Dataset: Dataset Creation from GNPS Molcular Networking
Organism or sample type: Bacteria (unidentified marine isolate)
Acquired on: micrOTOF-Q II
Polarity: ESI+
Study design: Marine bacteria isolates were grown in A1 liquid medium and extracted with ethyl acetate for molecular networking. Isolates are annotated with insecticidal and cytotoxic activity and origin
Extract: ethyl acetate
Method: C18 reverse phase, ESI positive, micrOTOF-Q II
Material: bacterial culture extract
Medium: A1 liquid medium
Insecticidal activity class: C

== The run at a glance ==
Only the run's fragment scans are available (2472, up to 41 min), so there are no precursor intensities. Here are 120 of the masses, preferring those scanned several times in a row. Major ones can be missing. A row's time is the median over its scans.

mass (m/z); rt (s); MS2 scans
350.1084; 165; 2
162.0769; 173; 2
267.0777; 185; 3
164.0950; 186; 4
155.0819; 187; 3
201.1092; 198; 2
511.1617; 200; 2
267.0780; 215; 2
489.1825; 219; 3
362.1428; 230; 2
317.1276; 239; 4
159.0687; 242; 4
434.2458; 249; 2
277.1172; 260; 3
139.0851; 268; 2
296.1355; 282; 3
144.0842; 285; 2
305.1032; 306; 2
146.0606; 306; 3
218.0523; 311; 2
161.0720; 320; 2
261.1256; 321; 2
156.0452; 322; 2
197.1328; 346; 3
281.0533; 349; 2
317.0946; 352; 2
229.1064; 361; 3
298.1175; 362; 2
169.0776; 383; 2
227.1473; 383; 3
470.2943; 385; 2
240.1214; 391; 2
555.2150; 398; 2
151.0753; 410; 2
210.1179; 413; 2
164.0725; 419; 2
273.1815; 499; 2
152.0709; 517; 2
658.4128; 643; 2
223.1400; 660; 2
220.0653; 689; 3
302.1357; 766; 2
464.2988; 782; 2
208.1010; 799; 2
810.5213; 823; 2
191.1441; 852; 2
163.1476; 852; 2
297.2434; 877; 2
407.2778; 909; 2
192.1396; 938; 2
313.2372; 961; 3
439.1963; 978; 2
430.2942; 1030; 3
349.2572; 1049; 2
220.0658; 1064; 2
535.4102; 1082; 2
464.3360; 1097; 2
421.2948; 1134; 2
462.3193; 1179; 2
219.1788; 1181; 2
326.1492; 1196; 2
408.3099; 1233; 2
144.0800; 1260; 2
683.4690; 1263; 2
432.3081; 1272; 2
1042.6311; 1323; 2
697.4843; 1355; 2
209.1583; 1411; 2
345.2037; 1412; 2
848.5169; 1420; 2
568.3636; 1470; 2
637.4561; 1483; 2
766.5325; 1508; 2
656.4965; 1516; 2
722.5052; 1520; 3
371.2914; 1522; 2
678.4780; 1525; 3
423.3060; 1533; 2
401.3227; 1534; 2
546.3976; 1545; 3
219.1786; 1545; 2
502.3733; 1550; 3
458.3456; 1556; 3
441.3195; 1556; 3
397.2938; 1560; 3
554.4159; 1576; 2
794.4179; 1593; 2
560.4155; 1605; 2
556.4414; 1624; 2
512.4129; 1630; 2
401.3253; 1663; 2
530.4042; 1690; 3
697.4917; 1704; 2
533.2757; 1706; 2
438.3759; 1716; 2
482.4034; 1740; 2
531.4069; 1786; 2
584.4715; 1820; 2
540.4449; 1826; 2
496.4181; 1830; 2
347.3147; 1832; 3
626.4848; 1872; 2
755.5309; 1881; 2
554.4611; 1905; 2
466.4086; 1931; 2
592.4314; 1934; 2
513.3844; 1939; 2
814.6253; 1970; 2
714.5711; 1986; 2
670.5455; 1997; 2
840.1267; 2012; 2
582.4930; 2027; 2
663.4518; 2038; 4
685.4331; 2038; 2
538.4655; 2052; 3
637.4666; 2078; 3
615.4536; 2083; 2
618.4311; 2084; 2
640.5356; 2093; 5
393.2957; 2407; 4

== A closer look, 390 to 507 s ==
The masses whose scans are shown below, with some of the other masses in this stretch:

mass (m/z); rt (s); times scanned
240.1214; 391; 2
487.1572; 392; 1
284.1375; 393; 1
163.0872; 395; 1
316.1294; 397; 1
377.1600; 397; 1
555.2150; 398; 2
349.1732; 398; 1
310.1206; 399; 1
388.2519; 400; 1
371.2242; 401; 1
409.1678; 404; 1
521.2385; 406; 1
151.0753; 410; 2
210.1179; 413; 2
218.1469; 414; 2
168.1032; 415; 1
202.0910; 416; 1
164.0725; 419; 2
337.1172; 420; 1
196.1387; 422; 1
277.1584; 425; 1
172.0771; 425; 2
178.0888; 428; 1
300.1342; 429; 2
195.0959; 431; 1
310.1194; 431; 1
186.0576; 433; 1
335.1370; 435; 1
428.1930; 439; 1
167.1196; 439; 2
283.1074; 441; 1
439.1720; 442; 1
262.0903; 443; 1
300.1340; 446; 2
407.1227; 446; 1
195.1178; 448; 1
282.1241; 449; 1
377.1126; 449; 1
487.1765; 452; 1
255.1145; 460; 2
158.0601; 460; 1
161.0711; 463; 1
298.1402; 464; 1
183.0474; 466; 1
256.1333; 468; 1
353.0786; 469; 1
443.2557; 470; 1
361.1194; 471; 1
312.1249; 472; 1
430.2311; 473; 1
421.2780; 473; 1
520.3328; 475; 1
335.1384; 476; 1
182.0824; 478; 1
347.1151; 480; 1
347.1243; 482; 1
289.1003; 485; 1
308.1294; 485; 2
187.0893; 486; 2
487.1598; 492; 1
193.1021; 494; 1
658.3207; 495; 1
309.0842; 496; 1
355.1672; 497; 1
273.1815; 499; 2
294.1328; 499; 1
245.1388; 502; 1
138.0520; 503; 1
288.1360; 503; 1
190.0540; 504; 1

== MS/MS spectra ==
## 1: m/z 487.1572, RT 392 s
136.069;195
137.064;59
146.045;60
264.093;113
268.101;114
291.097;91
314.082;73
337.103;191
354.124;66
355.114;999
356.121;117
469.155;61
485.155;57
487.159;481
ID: Mass differences fit C5H8O4 to 355.114. Ion formula probably C23H28NaO10+.

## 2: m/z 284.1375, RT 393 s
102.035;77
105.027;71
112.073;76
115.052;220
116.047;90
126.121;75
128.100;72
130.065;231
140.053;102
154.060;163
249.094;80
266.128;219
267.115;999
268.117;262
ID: Mass differences fit H2O to 266.128. Tentative formulas, best first: C16H18N3O2+, score 0.87. The first would be C16H17N3O2 as [M+H]+.

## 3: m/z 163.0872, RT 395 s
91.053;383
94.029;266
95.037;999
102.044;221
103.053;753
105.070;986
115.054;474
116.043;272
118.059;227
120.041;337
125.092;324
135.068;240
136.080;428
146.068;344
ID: Fragments with one fitting formula: 105.070 C8H9+. Tentative formulas, best first: C9H11N2O+, score 0.80. The first would be C9H10N2O as [M+H]+.

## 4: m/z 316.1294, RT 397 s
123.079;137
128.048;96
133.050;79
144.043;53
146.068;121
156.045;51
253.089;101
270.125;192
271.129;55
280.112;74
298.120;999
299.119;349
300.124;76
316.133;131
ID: Mass differences fit H2O to 298.120, CH2O2 to 270.125. C16H18N3O4+; most likely C16H17N3O4 as [M+H]+. No structure assigned. This scan alone may not settle the call.
Ranked candidates for C16H17N3O4 [M+H]+:
- Asperochramide D, O=C1NC(CC2(O)C(=O)Nc3ccccc32)C(=O)N2CCCC12 0.17
- O=C1C2CCCN2C(=O)C2(O)CC3(O)c4ccccc4NC3N12 (in silico) 0.03
- O=C1C2C(O)C3(O)c4ccccc4NC3N2C(=O)C2CCCN12 (in silico) 0.03
- not listed 0.77

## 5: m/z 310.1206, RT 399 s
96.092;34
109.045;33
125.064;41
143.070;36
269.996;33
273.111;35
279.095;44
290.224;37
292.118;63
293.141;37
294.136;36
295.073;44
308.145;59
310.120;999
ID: No confident match or formula.

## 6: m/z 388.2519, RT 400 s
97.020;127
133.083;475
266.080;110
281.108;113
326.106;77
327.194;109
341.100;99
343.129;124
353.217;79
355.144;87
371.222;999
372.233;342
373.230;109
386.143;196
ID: Mass differences fit NH3 to 371.222. Ion formula probably C16H38NO9+. This scan alone may not settle the call.

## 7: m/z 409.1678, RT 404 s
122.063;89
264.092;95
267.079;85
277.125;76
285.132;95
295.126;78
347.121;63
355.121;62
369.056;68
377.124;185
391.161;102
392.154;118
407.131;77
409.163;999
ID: Mass differences fit C5H8O4 to 277.125.

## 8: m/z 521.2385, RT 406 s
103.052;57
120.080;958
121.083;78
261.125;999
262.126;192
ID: Assigned ions: 120.080 C8H10N+, 103.052 C8H7+. Ion formula C28H33N4O6+; adduct and structure open. Likely class: Carboxylic acids and derivatives.

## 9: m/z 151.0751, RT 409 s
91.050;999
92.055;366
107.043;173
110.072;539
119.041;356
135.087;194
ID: Ion formula probably C9H11O2+. Some main peaks are unassigned, so the spectrum may be mixed.

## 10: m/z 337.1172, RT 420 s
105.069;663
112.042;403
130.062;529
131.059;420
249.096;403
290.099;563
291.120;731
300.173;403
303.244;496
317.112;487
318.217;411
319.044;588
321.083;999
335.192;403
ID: Mass differences fit HF to 317.112.

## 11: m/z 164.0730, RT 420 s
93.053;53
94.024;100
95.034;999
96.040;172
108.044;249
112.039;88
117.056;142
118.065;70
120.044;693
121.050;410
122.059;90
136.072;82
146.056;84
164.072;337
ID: C9H10NO2+; most likely C9H9NO2 as [M+H]+. No structure assigned.

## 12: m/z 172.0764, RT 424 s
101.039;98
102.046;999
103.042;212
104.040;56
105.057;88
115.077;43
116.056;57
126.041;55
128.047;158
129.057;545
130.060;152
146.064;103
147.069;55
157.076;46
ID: Fragments with one fitting formula: 101.039 C8H5+. Tentative formulas, best first: C11H10NO+, score 0.83.

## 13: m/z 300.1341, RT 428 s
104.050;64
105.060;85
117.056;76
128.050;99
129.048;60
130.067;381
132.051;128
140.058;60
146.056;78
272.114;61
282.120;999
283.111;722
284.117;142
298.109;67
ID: Mass differences fit H2O to 282.120. Fragments with one fitting formula: 104.050 C7H6N+.

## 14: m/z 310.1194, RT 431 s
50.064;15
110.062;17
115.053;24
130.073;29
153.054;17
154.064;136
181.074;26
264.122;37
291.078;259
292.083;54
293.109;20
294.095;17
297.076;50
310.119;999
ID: Tentative formulas, best first: C17H16N3O3+, score 0.15.

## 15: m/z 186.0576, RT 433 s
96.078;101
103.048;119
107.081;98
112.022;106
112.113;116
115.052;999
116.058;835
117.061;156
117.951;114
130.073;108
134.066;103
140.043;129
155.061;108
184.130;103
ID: No annotation.

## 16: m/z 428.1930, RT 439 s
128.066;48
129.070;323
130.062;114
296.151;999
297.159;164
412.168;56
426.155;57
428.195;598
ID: Mass differences fit C5H8O4 to 296.151. Fragments with one fitting formula: 129.070 C10H9+.

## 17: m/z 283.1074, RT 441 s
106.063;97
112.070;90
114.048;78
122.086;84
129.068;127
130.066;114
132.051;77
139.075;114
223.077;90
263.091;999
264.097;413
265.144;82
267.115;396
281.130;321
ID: Ion formula C16H15N2O3+; adduct and structure open. Another ion of the same compound would help confirm this. Some main peaks are unassigned, so the spectrum may be mixed.

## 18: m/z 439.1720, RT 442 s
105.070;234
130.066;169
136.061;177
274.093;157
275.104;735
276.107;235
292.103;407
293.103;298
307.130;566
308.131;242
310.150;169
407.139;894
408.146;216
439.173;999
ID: Mass differences fit C5H8O4 to 307.130. Tentative formulas, best first: C20H27N2O9+, score 0.23.

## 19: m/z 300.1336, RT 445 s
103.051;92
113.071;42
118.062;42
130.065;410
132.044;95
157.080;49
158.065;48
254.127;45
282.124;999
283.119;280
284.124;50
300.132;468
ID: C16H18N3O3+; most likely C16H17N3O3 as [M+H]+. No structure assigned.
Ranked candidates for C16H17N3O3 [M+H]+:
- O=C1C2CC3(O)c4ccccc4NC3N2C(=O)C2CCCN12 0.48
- not listed 0.52

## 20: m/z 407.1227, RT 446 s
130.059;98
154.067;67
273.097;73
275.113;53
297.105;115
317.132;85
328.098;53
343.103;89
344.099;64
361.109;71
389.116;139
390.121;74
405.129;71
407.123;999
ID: Mass differences fit CH2O2 + H2O to 343.103.

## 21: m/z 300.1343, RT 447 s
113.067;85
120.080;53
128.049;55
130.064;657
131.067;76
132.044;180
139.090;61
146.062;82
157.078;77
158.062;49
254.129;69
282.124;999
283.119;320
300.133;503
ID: Assigned ions: 282.124 C16H16N3O2+, 132.044 C8H6NO+, 130.064 C9H8N+. C16H18N3O3+; most likely C16H17N3O3 as [M+H]+. No structure assigned.
Ranked candidates for C16H17N3O3 [M+H]+:
- O=C1C2CC3(O)c4ccccc4NC3N2C(=O)C2CCCN12 0.48
- not listed 0.52

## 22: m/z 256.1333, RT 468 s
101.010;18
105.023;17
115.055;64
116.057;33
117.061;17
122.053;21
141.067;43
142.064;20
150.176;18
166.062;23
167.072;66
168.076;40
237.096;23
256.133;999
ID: Ion formula probably C16H18NO2+.

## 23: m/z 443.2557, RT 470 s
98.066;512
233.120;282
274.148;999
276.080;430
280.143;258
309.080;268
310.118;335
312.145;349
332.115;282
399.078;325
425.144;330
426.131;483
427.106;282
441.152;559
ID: Unassigned.

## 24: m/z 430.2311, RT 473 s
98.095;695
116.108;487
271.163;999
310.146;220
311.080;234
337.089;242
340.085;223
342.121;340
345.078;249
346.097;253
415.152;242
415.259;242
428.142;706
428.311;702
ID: Fragments with one fitting formula: 98.095 C6H12N+.

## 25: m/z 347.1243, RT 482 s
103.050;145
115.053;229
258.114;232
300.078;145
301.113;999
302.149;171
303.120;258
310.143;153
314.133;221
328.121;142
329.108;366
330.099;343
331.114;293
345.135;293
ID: Mass differences fit NH3 to 330.099.

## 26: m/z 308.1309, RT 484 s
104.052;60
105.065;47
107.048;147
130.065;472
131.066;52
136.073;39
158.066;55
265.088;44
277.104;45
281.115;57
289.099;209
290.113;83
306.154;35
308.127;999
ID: C19H18NO3+; most likely C19H17NO3 as [M+H]+. No structure assigned. This scan alone may not settle the call.

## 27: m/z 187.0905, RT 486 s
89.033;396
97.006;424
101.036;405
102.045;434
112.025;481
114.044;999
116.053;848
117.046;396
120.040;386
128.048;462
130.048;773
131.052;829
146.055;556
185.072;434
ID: Unknown.

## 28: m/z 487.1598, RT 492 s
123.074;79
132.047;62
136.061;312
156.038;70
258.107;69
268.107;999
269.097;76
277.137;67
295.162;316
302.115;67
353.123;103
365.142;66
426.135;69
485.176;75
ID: Tentative formulas, best first: C17H31N2O12S+, score 0.09.

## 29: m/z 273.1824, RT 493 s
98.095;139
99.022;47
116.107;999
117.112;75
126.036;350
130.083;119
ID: Fragment formulas: 116.107 C6H14NO+, 98.095 C6H12N+. Ion formula probably C13H25N2O4+. Likely class: Carboxylic acids and derivatives.

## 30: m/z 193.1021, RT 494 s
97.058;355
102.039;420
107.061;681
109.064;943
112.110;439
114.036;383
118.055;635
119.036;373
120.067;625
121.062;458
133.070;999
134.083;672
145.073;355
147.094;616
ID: Mass differences fit C3H9NO2 to 102.039.

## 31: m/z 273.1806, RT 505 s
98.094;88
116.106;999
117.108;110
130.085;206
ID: Assigned ions: 130.085 C6H12NO2+, 116.106 C6H14NO+. Ion formula probably C13H25N2O4+. Likely class: Carboxylic acids and derivatives.

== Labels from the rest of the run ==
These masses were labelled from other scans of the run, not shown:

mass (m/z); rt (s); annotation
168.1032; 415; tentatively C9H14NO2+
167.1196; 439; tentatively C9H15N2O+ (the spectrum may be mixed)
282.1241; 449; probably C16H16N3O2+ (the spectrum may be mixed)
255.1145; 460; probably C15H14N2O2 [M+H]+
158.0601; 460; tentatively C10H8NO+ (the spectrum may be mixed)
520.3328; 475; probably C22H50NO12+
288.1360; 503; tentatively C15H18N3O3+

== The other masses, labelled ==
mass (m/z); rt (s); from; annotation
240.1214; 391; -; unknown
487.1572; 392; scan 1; tentatively C23H28NaO10+
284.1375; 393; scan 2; unknown
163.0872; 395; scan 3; unknown
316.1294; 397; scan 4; probably C16H17N3O4 [M+H]+
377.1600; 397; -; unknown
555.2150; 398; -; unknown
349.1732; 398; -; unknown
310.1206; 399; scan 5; unknown
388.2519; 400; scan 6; tentatively C16H38NO9+
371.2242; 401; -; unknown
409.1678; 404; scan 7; unknown
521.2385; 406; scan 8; C28H33N4O6+
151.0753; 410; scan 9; tentatively C9H11O2+ (the spectrum may be mixed)
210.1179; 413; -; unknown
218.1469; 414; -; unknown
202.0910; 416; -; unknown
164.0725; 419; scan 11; probably C9H9NO2 [M+H]+
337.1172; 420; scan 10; unknown
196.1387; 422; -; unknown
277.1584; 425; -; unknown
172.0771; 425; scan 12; unknown
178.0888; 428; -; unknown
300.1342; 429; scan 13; unknown
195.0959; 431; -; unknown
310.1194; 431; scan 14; unknown
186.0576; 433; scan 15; unknown
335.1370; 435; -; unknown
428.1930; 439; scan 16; unknown
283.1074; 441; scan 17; probably C16H15N2O3+ (the spectrum may be mixed)
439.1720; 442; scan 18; unknown
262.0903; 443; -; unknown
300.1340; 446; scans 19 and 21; probably C16H17N3O3 [M+H]+
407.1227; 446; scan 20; unknown
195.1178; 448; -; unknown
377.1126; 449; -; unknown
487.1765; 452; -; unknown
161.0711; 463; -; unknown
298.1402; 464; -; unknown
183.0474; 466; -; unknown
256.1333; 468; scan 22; tentatively C16H18NO2+
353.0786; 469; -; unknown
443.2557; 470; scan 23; unknown
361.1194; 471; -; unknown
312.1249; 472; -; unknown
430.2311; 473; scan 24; unknown
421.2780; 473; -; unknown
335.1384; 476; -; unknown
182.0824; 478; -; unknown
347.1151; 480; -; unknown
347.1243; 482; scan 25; unknown
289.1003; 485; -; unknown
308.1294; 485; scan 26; probably C19H17NO3 [M+H]+
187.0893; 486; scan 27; unknown
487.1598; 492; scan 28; unknown
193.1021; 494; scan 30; unknown
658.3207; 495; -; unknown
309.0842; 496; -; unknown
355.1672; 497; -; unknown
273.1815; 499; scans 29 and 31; tentatively C13H25N2O4+
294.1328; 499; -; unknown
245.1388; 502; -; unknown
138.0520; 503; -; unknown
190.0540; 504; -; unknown